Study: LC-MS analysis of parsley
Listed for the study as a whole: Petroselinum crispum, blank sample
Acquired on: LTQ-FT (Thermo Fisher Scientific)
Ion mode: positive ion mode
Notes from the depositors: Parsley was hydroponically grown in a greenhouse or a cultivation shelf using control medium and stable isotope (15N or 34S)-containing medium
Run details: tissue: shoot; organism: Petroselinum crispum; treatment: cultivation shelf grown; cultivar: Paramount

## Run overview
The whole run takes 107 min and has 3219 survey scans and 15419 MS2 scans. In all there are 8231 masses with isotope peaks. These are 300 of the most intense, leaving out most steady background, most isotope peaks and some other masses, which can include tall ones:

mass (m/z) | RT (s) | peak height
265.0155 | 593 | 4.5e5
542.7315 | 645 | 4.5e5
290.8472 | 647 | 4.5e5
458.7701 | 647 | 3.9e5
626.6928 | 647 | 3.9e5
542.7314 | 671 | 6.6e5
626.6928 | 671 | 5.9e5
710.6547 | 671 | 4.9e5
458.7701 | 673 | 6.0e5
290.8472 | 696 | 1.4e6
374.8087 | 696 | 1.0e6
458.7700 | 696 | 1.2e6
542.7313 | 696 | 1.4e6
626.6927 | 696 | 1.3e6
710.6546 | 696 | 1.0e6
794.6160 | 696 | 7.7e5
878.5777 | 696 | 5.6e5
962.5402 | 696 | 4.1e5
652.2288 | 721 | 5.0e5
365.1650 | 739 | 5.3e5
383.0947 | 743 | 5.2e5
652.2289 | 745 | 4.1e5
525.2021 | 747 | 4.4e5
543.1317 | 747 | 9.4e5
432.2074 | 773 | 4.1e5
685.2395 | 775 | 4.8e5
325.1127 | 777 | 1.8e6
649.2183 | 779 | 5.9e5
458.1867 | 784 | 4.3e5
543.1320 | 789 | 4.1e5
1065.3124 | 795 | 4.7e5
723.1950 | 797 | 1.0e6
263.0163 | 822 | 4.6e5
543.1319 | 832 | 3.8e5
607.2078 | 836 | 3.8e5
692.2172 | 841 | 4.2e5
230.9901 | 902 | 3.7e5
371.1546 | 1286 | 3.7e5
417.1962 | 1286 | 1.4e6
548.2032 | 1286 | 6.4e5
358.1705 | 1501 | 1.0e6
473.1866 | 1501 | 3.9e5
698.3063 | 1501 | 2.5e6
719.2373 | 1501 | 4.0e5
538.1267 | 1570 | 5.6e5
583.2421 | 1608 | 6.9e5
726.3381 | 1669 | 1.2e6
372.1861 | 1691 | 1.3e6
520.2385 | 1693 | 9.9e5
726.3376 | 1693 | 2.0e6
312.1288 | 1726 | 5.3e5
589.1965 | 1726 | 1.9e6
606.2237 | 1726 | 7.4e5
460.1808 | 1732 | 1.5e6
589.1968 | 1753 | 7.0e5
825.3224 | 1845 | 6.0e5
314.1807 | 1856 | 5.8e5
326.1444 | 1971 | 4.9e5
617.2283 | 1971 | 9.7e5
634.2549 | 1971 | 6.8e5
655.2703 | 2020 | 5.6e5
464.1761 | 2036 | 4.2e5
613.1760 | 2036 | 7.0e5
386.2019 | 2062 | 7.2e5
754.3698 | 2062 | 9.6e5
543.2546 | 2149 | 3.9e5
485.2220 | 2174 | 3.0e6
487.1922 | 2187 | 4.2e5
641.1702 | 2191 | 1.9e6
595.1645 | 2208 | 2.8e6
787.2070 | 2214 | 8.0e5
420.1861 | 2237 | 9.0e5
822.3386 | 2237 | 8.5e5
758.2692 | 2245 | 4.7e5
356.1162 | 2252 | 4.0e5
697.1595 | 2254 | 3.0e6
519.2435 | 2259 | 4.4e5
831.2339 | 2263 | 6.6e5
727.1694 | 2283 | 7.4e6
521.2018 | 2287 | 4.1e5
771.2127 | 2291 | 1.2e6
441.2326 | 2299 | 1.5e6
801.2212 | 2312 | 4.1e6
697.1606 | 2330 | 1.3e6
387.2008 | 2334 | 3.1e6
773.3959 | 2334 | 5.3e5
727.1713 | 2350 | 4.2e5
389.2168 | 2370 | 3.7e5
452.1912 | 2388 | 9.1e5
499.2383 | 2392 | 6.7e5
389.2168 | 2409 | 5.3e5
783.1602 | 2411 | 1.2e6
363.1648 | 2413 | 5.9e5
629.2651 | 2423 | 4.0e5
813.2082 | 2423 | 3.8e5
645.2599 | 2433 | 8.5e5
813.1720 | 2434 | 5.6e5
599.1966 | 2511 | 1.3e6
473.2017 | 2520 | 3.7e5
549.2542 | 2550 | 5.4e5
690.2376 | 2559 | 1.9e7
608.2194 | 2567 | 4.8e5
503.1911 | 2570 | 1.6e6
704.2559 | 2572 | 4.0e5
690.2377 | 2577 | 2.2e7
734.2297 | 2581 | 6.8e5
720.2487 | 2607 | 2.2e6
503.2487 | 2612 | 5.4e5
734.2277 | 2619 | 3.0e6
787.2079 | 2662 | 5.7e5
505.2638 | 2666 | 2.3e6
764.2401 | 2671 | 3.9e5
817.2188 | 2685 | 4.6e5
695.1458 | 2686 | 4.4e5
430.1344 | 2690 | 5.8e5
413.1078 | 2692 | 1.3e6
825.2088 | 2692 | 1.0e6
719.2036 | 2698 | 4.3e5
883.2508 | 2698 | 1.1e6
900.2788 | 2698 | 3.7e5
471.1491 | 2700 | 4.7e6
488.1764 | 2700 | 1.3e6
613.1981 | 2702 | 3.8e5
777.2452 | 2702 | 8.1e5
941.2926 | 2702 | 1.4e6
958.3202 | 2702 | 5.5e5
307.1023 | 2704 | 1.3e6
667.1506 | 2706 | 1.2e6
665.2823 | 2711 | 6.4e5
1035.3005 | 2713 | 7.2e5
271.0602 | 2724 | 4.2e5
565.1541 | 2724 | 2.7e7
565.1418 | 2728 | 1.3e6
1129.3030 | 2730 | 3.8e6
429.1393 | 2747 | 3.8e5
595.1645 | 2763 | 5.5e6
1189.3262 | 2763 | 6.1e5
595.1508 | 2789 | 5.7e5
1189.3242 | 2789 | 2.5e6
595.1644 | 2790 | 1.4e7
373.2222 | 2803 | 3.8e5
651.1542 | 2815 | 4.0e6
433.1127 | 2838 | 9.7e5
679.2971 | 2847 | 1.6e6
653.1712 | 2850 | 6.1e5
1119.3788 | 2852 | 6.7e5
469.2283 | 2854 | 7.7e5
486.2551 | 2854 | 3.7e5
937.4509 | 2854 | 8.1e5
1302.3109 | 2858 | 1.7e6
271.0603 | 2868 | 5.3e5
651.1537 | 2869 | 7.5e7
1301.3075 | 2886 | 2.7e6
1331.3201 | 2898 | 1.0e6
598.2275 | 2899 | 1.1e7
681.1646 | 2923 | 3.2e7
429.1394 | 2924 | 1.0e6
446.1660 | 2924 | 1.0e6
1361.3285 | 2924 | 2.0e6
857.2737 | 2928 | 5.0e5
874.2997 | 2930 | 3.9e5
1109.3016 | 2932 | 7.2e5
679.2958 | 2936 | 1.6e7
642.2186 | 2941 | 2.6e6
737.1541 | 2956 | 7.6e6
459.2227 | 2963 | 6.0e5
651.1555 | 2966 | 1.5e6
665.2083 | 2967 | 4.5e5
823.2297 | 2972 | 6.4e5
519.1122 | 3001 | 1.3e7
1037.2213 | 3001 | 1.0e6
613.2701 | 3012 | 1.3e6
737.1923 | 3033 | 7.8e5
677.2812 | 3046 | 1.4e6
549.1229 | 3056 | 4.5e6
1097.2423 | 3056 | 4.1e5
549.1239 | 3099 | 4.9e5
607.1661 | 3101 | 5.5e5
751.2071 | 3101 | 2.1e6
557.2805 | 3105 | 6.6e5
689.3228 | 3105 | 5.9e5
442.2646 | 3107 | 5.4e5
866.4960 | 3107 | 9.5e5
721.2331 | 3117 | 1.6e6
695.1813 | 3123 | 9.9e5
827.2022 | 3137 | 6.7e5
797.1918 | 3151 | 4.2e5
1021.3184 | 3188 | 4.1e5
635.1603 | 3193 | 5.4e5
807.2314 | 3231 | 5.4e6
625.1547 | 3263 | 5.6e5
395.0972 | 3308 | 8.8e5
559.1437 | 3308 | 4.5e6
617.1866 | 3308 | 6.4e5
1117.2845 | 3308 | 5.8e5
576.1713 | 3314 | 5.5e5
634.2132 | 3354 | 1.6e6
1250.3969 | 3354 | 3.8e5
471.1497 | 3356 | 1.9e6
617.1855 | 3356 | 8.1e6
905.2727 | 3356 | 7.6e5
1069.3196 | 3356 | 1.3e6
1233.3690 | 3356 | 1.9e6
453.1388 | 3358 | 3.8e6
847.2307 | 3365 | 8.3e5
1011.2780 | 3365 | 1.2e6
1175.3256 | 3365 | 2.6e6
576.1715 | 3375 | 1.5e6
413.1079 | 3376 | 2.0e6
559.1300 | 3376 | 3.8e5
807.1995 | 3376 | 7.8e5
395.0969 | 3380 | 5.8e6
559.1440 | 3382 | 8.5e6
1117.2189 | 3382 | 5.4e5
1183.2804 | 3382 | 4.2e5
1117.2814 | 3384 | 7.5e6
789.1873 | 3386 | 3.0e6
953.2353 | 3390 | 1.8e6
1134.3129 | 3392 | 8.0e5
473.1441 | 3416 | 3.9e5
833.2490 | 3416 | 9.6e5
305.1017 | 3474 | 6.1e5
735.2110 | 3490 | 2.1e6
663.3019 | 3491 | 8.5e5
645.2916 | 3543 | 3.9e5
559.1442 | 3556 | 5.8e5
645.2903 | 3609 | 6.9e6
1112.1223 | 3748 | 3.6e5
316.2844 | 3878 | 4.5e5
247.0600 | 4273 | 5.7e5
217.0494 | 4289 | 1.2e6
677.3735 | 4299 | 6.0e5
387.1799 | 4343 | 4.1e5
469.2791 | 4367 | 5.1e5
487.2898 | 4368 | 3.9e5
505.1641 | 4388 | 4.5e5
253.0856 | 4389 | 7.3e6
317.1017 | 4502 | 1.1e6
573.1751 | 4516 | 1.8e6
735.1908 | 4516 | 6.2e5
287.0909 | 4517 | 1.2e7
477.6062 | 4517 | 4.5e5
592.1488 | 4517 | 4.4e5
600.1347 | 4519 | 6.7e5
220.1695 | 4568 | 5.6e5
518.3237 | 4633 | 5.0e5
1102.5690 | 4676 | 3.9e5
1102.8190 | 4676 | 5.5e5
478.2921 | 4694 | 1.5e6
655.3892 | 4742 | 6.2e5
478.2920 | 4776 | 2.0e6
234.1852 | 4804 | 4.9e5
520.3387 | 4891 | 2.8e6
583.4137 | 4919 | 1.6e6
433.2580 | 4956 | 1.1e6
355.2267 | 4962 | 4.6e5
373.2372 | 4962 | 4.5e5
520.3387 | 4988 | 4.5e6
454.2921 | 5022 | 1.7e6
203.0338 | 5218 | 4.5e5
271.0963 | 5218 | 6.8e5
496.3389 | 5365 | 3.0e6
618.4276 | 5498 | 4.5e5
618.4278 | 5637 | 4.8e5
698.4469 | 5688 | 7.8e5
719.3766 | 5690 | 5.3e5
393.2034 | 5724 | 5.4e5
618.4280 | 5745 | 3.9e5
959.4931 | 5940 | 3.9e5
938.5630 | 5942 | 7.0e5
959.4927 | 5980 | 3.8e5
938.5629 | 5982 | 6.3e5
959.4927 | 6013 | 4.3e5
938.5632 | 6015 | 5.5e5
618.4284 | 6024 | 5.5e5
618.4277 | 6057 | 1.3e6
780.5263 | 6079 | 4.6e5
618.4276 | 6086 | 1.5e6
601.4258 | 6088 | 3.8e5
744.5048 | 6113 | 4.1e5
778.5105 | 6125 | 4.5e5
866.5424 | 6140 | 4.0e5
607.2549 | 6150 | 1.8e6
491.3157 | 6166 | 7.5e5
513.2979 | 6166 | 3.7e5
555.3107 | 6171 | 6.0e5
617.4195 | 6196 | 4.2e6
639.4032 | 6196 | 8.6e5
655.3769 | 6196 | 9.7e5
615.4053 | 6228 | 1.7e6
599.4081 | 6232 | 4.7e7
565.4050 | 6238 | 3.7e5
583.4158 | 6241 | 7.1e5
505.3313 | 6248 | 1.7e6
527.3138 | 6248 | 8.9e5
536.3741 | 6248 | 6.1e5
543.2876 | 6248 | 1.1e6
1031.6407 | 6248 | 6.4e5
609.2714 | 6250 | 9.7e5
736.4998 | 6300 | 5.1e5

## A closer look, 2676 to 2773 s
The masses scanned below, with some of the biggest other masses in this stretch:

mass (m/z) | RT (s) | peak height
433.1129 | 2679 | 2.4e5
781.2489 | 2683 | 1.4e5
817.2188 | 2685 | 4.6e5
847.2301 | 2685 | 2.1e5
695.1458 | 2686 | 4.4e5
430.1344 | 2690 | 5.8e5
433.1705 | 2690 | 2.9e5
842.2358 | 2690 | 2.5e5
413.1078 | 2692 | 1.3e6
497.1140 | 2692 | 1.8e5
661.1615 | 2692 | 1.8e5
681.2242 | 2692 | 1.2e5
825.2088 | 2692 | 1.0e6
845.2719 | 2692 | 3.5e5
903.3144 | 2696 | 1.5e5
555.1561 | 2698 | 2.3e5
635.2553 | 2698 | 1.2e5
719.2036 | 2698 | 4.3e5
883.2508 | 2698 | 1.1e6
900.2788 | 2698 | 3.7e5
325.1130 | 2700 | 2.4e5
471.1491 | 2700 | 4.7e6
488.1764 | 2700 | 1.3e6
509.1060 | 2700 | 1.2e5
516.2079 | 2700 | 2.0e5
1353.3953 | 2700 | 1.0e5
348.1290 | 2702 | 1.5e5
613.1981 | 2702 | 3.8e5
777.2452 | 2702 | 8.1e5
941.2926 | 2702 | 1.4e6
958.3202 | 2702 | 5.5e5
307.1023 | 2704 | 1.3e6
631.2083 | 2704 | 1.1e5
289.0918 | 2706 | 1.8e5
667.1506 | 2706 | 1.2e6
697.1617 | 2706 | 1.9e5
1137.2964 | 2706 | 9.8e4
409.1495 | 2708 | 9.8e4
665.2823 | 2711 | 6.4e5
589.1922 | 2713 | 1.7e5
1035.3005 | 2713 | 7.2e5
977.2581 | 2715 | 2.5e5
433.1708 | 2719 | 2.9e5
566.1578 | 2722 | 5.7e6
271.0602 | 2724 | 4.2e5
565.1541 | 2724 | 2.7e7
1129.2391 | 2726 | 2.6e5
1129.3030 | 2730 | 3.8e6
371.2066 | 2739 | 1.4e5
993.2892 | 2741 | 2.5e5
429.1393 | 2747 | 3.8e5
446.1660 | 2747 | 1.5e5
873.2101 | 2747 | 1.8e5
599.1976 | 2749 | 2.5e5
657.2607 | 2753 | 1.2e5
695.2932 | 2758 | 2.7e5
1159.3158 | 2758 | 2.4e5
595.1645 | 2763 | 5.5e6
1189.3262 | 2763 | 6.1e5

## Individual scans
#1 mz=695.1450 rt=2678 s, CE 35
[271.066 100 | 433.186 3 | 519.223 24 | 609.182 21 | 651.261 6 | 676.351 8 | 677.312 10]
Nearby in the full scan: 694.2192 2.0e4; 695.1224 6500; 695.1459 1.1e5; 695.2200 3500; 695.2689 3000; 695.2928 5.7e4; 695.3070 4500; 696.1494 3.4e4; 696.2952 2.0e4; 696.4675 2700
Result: Tentative composition C30H31O19+.
Candidates for C30H30O19 [M+H]+, with the chance of each:
- Apigenin 7-glucuronide-4'-(6''-malonylglucoside), O=C(O)CC(=O)OCC1OC(Oc2ccc(-c3cc(=O)c4c(O)cc(OC5OC(C(=O)O)C(O)C(O)C5O)cc4o3)cc2)C(O)C(O)C1O: 17%
- something else: 83%
Assigned peaks:
- 271.066: C8H15O10+

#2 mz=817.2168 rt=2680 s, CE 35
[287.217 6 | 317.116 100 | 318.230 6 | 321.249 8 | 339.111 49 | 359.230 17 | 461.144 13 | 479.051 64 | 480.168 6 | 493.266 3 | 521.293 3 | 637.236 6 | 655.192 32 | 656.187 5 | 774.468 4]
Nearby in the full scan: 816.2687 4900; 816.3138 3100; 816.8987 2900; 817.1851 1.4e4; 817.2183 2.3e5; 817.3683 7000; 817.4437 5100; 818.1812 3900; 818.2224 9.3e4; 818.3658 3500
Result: Tentative composition C38H41O20+. A better scan would help confirm this.

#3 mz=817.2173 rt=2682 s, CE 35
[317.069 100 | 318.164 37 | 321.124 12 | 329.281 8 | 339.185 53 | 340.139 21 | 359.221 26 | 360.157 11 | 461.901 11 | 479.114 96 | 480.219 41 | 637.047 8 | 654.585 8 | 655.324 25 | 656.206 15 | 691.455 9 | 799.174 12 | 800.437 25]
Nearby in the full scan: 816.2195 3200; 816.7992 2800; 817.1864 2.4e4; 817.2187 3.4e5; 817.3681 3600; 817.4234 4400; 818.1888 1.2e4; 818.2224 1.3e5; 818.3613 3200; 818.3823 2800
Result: Tentative composition C38H41O20+. A better scan would help confirm this.

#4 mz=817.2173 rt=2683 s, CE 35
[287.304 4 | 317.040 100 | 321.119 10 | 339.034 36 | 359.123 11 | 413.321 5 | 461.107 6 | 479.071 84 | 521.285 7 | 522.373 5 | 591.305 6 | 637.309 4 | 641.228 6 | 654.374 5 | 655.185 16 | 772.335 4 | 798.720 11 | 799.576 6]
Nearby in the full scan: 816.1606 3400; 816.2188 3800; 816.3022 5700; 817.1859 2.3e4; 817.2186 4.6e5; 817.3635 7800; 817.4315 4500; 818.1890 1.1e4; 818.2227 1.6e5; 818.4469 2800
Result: Tentative composition C38H41O20+. A better scan would help confirm this.

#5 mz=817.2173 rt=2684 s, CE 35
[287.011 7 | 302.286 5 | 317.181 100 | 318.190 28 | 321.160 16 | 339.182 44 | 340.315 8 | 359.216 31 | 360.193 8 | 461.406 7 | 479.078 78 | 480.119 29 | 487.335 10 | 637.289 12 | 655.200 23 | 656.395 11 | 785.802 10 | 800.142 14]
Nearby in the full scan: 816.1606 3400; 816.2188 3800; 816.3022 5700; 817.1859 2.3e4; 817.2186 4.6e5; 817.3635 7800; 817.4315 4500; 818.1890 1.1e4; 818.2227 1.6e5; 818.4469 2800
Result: Tentative composition C38H41O20+. A better scan would help confirm this. Much of the strong signal is not assigned to this ion.

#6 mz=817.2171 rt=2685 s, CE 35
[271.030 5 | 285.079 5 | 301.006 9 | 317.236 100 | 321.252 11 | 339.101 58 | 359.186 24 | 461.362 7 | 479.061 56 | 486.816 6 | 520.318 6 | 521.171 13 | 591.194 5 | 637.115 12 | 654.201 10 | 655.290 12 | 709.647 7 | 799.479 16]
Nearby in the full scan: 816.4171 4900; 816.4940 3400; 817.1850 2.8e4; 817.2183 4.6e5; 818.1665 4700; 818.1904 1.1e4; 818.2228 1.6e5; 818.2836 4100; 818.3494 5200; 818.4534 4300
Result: Tentative composition C38H41O20+. A better scan would help confirm this.

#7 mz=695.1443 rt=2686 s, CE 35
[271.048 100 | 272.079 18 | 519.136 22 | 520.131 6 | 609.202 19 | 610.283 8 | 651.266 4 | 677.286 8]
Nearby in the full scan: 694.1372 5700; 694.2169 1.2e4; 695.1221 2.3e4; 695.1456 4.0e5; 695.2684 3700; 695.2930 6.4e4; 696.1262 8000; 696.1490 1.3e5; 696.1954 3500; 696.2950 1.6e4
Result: Not annotated.

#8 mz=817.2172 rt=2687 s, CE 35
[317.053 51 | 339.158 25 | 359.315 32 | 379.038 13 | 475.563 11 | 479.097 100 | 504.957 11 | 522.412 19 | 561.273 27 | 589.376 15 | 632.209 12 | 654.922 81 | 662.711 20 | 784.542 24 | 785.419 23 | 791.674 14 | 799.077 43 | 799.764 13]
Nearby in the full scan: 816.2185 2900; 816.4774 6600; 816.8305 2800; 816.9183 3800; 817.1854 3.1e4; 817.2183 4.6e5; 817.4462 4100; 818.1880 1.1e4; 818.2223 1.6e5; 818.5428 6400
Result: Tentative composition C38H41O20+. A better scan would help confirm this. Much of the strong signal is not assigned to this ion.

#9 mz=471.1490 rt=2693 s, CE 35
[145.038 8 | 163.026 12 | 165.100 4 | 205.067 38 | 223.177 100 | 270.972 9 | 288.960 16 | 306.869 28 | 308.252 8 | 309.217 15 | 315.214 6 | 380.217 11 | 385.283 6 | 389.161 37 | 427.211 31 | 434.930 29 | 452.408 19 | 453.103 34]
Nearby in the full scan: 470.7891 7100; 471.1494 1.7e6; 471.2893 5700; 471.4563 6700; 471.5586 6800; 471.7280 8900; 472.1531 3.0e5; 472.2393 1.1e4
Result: Tentative composition C21H27O12+. This spectrum alone may not be enough to confirm it. Much of the strong signal is not assigned to this ion.

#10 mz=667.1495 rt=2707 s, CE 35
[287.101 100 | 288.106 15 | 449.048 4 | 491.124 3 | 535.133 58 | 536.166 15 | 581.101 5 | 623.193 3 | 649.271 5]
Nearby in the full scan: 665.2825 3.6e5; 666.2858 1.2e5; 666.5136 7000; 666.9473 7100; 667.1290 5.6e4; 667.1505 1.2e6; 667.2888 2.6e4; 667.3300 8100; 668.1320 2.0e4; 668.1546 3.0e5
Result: Ranked ion formulas (unconfirmed): C23H32N4O17P+, score 0.27.

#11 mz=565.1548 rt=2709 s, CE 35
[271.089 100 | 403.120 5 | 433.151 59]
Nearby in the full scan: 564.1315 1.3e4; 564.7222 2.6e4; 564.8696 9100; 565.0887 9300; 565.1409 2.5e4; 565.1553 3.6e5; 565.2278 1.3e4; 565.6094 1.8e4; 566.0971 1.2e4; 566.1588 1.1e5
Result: Tentative composition C26H29O14+. A better scan would help confirm this. Much of the strong signal is not assigned to this ion.

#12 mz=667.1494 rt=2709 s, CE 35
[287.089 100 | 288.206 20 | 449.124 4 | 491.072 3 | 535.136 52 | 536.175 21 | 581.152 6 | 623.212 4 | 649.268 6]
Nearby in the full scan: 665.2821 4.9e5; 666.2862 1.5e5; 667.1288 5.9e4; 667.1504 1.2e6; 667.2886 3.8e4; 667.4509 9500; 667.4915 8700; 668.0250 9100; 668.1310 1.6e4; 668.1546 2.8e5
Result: Ranked ion formulas (unconfirmed): C23H32N4O17P+, score 0.12.

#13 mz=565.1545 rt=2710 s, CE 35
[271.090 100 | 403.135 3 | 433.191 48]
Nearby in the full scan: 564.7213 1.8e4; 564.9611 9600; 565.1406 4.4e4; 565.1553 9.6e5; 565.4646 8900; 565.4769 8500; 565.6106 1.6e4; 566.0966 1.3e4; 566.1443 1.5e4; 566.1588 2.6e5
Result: Tentative composition C26H29O14+. A better scan would help confirm this. Much of the strong signal is not assigned to this ion.

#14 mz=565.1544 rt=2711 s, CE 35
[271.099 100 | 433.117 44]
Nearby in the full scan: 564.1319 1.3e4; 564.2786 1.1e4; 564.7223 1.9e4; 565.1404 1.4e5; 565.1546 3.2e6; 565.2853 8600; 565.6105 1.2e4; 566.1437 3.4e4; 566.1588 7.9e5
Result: Tentative composition C26H29O14+. A better scan would help confirm this.

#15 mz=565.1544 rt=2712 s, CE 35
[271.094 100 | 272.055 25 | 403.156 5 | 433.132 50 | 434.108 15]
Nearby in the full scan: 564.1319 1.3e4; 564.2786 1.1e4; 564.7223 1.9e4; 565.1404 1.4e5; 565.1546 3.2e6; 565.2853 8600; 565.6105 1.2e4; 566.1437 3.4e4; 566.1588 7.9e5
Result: Tentative composition C26H29O14+. A better scan would help confirm this.

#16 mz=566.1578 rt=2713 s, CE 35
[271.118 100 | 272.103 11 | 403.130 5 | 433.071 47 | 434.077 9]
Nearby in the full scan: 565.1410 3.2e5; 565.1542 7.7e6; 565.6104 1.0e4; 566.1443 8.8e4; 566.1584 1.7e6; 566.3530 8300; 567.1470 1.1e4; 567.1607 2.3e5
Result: Tentative composition C26H29O14+. What was isolated is the M+1 isotope of that ion.

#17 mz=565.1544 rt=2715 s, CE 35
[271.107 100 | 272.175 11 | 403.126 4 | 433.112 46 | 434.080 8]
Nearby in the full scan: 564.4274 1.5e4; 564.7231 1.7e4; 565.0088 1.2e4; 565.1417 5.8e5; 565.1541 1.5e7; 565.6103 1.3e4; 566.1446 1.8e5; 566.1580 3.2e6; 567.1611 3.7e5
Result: Tentative composition C26H29O14+. A better scan would help confirm this. Much of the strong signal is not assigned to this ion.

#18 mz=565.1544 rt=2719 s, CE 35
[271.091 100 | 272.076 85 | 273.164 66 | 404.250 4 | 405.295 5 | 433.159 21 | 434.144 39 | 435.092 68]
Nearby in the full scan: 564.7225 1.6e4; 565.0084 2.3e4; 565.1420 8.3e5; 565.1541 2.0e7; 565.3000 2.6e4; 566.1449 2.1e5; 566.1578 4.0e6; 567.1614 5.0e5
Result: Tentative composition C26H29O14+. A better scan would help confirm this.

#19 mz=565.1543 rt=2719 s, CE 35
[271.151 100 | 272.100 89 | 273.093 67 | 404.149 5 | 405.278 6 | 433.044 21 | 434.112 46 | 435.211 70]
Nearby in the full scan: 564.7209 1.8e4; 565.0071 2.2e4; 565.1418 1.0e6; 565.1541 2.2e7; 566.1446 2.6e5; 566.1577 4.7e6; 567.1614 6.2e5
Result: Tentative composition C26H29O14+. A better scan would help confirm this. Much of the strong signal is not assigned to this ion.

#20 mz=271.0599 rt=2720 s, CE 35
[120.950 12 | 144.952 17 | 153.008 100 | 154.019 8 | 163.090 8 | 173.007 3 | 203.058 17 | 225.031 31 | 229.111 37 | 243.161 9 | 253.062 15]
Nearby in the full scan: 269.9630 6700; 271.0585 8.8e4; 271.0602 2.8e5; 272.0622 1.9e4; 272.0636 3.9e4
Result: Tentative composition C15H11O5+. A better scan would help confirm this. Much of the strong signal is not assigned to this ion.

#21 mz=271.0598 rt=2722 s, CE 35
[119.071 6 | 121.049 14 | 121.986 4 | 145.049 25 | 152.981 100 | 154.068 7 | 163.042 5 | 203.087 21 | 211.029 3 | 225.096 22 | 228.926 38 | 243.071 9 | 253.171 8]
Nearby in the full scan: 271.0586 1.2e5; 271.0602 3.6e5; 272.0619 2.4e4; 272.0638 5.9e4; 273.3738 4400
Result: Tentative composition C15H11O5+. A better scan would help confirm this.

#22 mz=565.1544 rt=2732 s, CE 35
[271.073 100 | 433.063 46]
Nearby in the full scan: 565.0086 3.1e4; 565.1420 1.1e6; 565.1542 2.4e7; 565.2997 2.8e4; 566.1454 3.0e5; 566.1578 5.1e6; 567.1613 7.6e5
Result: Tentative composition C26H29O14+. A better scan would help confirm this.

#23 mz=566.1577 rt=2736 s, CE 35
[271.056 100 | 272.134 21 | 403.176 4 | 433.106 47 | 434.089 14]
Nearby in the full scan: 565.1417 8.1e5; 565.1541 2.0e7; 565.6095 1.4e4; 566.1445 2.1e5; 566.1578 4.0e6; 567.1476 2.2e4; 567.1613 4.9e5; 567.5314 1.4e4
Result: Tentative composition C26H29O14+. What was isolated is the M+1 isotope of that ion.

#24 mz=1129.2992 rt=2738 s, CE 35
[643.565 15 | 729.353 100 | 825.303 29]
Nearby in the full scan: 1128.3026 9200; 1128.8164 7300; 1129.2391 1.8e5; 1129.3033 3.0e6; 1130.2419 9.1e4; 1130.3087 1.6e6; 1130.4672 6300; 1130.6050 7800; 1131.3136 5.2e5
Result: Tentative composition C52H57O28+. This ion alone may not settle the call.

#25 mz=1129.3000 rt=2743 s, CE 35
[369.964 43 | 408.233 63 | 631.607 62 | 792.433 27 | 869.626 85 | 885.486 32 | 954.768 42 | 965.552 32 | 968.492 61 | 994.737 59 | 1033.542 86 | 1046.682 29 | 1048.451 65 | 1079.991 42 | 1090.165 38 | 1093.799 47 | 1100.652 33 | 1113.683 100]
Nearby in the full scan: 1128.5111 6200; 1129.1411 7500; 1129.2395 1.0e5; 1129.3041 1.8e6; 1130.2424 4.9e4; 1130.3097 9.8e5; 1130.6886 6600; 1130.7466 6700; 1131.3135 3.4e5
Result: Tentative composition C52H57O28+. This ion alone may not settle the call. Much of the strong signal is not assigned to this ion.

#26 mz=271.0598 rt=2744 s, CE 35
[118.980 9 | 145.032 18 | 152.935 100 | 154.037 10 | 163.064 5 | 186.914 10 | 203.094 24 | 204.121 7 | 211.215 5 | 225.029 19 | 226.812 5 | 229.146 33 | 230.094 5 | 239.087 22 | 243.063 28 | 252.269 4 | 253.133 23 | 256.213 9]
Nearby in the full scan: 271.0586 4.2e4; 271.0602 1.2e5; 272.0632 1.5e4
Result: Tentative composition C15H11O5+. Possibly formed in the source. Much of the strong signal is not assigned to this ion.

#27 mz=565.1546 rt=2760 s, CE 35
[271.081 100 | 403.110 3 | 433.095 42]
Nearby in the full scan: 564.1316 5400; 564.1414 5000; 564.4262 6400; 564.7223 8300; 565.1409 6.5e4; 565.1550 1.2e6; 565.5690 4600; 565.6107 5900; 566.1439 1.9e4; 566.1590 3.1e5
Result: The ion is C26H29O14+.
Candidates for C26H28O14 [M+H]+, with the chance of each:
- CC(=O)OCC1OC(OC2=CC(=O)c3c(O)c(C)c(C)c(O)c3C2=O)C(OC(C)=O)C(OC(C)=O)C1OC(C)=O: 7%
- Schaftoside, O=c1cc(-c2ccc(O)cc2)oc2c(C3OCC(O)C(O)C3O)c(O)c(C3OC(CO)C(O)C(O)C3O)c(O)c12: 6%
- something else: 87%
Assigned peaks:
- 271.081: C12H15O7+

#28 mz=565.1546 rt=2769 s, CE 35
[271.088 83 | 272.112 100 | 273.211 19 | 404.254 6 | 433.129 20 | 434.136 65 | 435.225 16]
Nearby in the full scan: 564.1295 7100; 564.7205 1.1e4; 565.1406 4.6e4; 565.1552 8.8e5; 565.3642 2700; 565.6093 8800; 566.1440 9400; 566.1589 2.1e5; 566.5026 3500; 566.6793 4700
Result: Tentative composition C26H29O14+. A better scan would help confirm this.

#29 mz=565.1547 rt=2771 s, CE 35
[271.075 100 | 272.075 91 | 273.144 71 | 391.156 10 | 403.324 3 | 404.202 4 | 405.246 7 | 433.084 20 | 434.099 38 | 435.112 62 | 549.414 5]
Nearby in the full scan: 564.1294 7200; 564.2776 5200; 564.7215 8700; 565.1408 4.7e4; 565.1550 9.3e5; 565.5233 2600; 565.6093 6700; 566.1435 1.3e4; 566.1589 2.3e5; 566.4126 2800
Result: Tentative composition C26H29O14+. A better scan would help confirm this.
Assigned peaks:
- 271.075: C19H11O2+
- 391.156: C24H23O5+
- 434.099: C24H18O8+•
- 435.112: C17H23O13+

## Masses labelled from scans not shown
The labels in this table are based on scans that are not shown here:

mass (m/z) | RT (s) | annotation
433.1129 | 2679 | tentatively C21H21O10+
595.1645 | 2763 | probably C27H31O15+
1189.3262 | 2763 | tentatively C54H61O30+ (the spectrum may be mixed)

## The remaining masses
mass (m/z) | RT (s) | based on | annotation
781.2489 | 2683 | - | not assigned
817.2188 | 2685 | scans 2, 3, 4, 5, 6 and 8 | tentatively C38H41O20+
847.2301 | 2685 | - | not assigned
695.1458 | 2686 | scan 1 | tentatively C30H31O19+
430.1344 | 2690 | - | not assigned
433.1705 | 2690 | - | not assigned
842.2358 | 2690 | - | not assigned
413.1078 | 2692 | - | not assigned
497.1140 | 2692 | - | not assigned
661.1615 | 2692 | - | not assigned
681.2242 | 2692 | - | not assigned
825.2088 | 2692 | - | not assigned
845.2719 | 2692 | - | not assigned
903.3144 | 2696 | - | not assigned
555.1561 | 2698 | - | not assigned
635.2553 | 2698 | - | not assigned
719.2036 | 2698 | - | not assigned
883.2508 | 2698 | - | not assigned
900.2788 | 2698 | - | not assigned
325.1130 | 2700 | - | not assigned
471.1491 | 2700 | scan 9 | tentatively C21H27O12+ (the spectrum may be mixed), which with 488.1764, 509.1060, 941.2926 and 958.3202 fits [M+H]+ of C21H26O12
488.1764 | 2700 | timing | probably [M+NH4]+ of the molecule that gives 471.1491 (tentatively C21H26O12)
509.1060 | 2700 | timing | probably [M+K]+ of the molecule that gives 471.1491 (tentatively C21H26O12)
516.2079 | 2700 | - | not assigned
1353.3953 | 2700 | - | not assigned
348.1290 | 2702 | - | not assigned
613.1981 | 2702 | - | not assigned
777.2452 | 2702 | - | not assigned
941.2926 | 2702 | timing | probably [2M+H]+ of the molecule that gives 471.1491 (tentatively C21H26O12)
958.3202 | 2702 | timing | probably [2M+NH4]+ of the molecule that gives 471.1491 (tentatively C21H26O12)
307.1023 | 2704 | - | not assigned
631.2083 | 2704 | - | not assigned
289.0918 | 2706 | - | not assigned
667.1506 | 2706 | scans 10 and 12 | not assigned
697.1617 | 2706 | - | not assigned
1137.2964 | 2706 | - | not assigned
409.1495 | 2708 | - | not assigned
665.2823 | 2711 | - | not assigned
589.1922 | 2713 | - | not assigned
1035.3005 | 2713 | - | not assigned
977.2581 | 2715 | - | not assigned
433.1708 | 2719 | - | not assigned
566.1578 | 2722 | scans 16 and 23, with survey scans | probably an isotope peak of 565.1541
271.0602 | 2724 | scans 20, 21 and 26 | tentatively C15H11O5+ (the spectrum may be mixed)
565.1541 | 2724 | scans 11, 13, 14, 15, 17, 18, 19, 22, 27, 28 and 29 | tentatively C26H29O14+ (the spectrum may be mixed)
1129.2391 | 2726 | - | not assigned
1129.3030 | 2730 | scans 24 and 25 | tentatively C52H57O28+
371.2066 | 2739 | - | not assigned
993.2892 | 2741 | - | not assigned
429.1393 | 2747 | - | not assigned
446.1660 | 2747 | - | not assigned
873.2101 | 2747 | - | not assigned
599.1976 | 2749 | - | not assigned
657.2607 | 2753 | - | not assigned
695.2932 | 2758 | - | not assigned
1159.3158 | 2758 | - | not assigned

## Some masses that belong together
- At 2700 s, 5 masses probably come from one molecule, C21H26O12: 471.1491 [M+H]+, 488.1764 [M+NH4]+, 509.1060 [M+K]+, 941.2926 [2M+H]+ and 958.3202 [2M+NH4]+.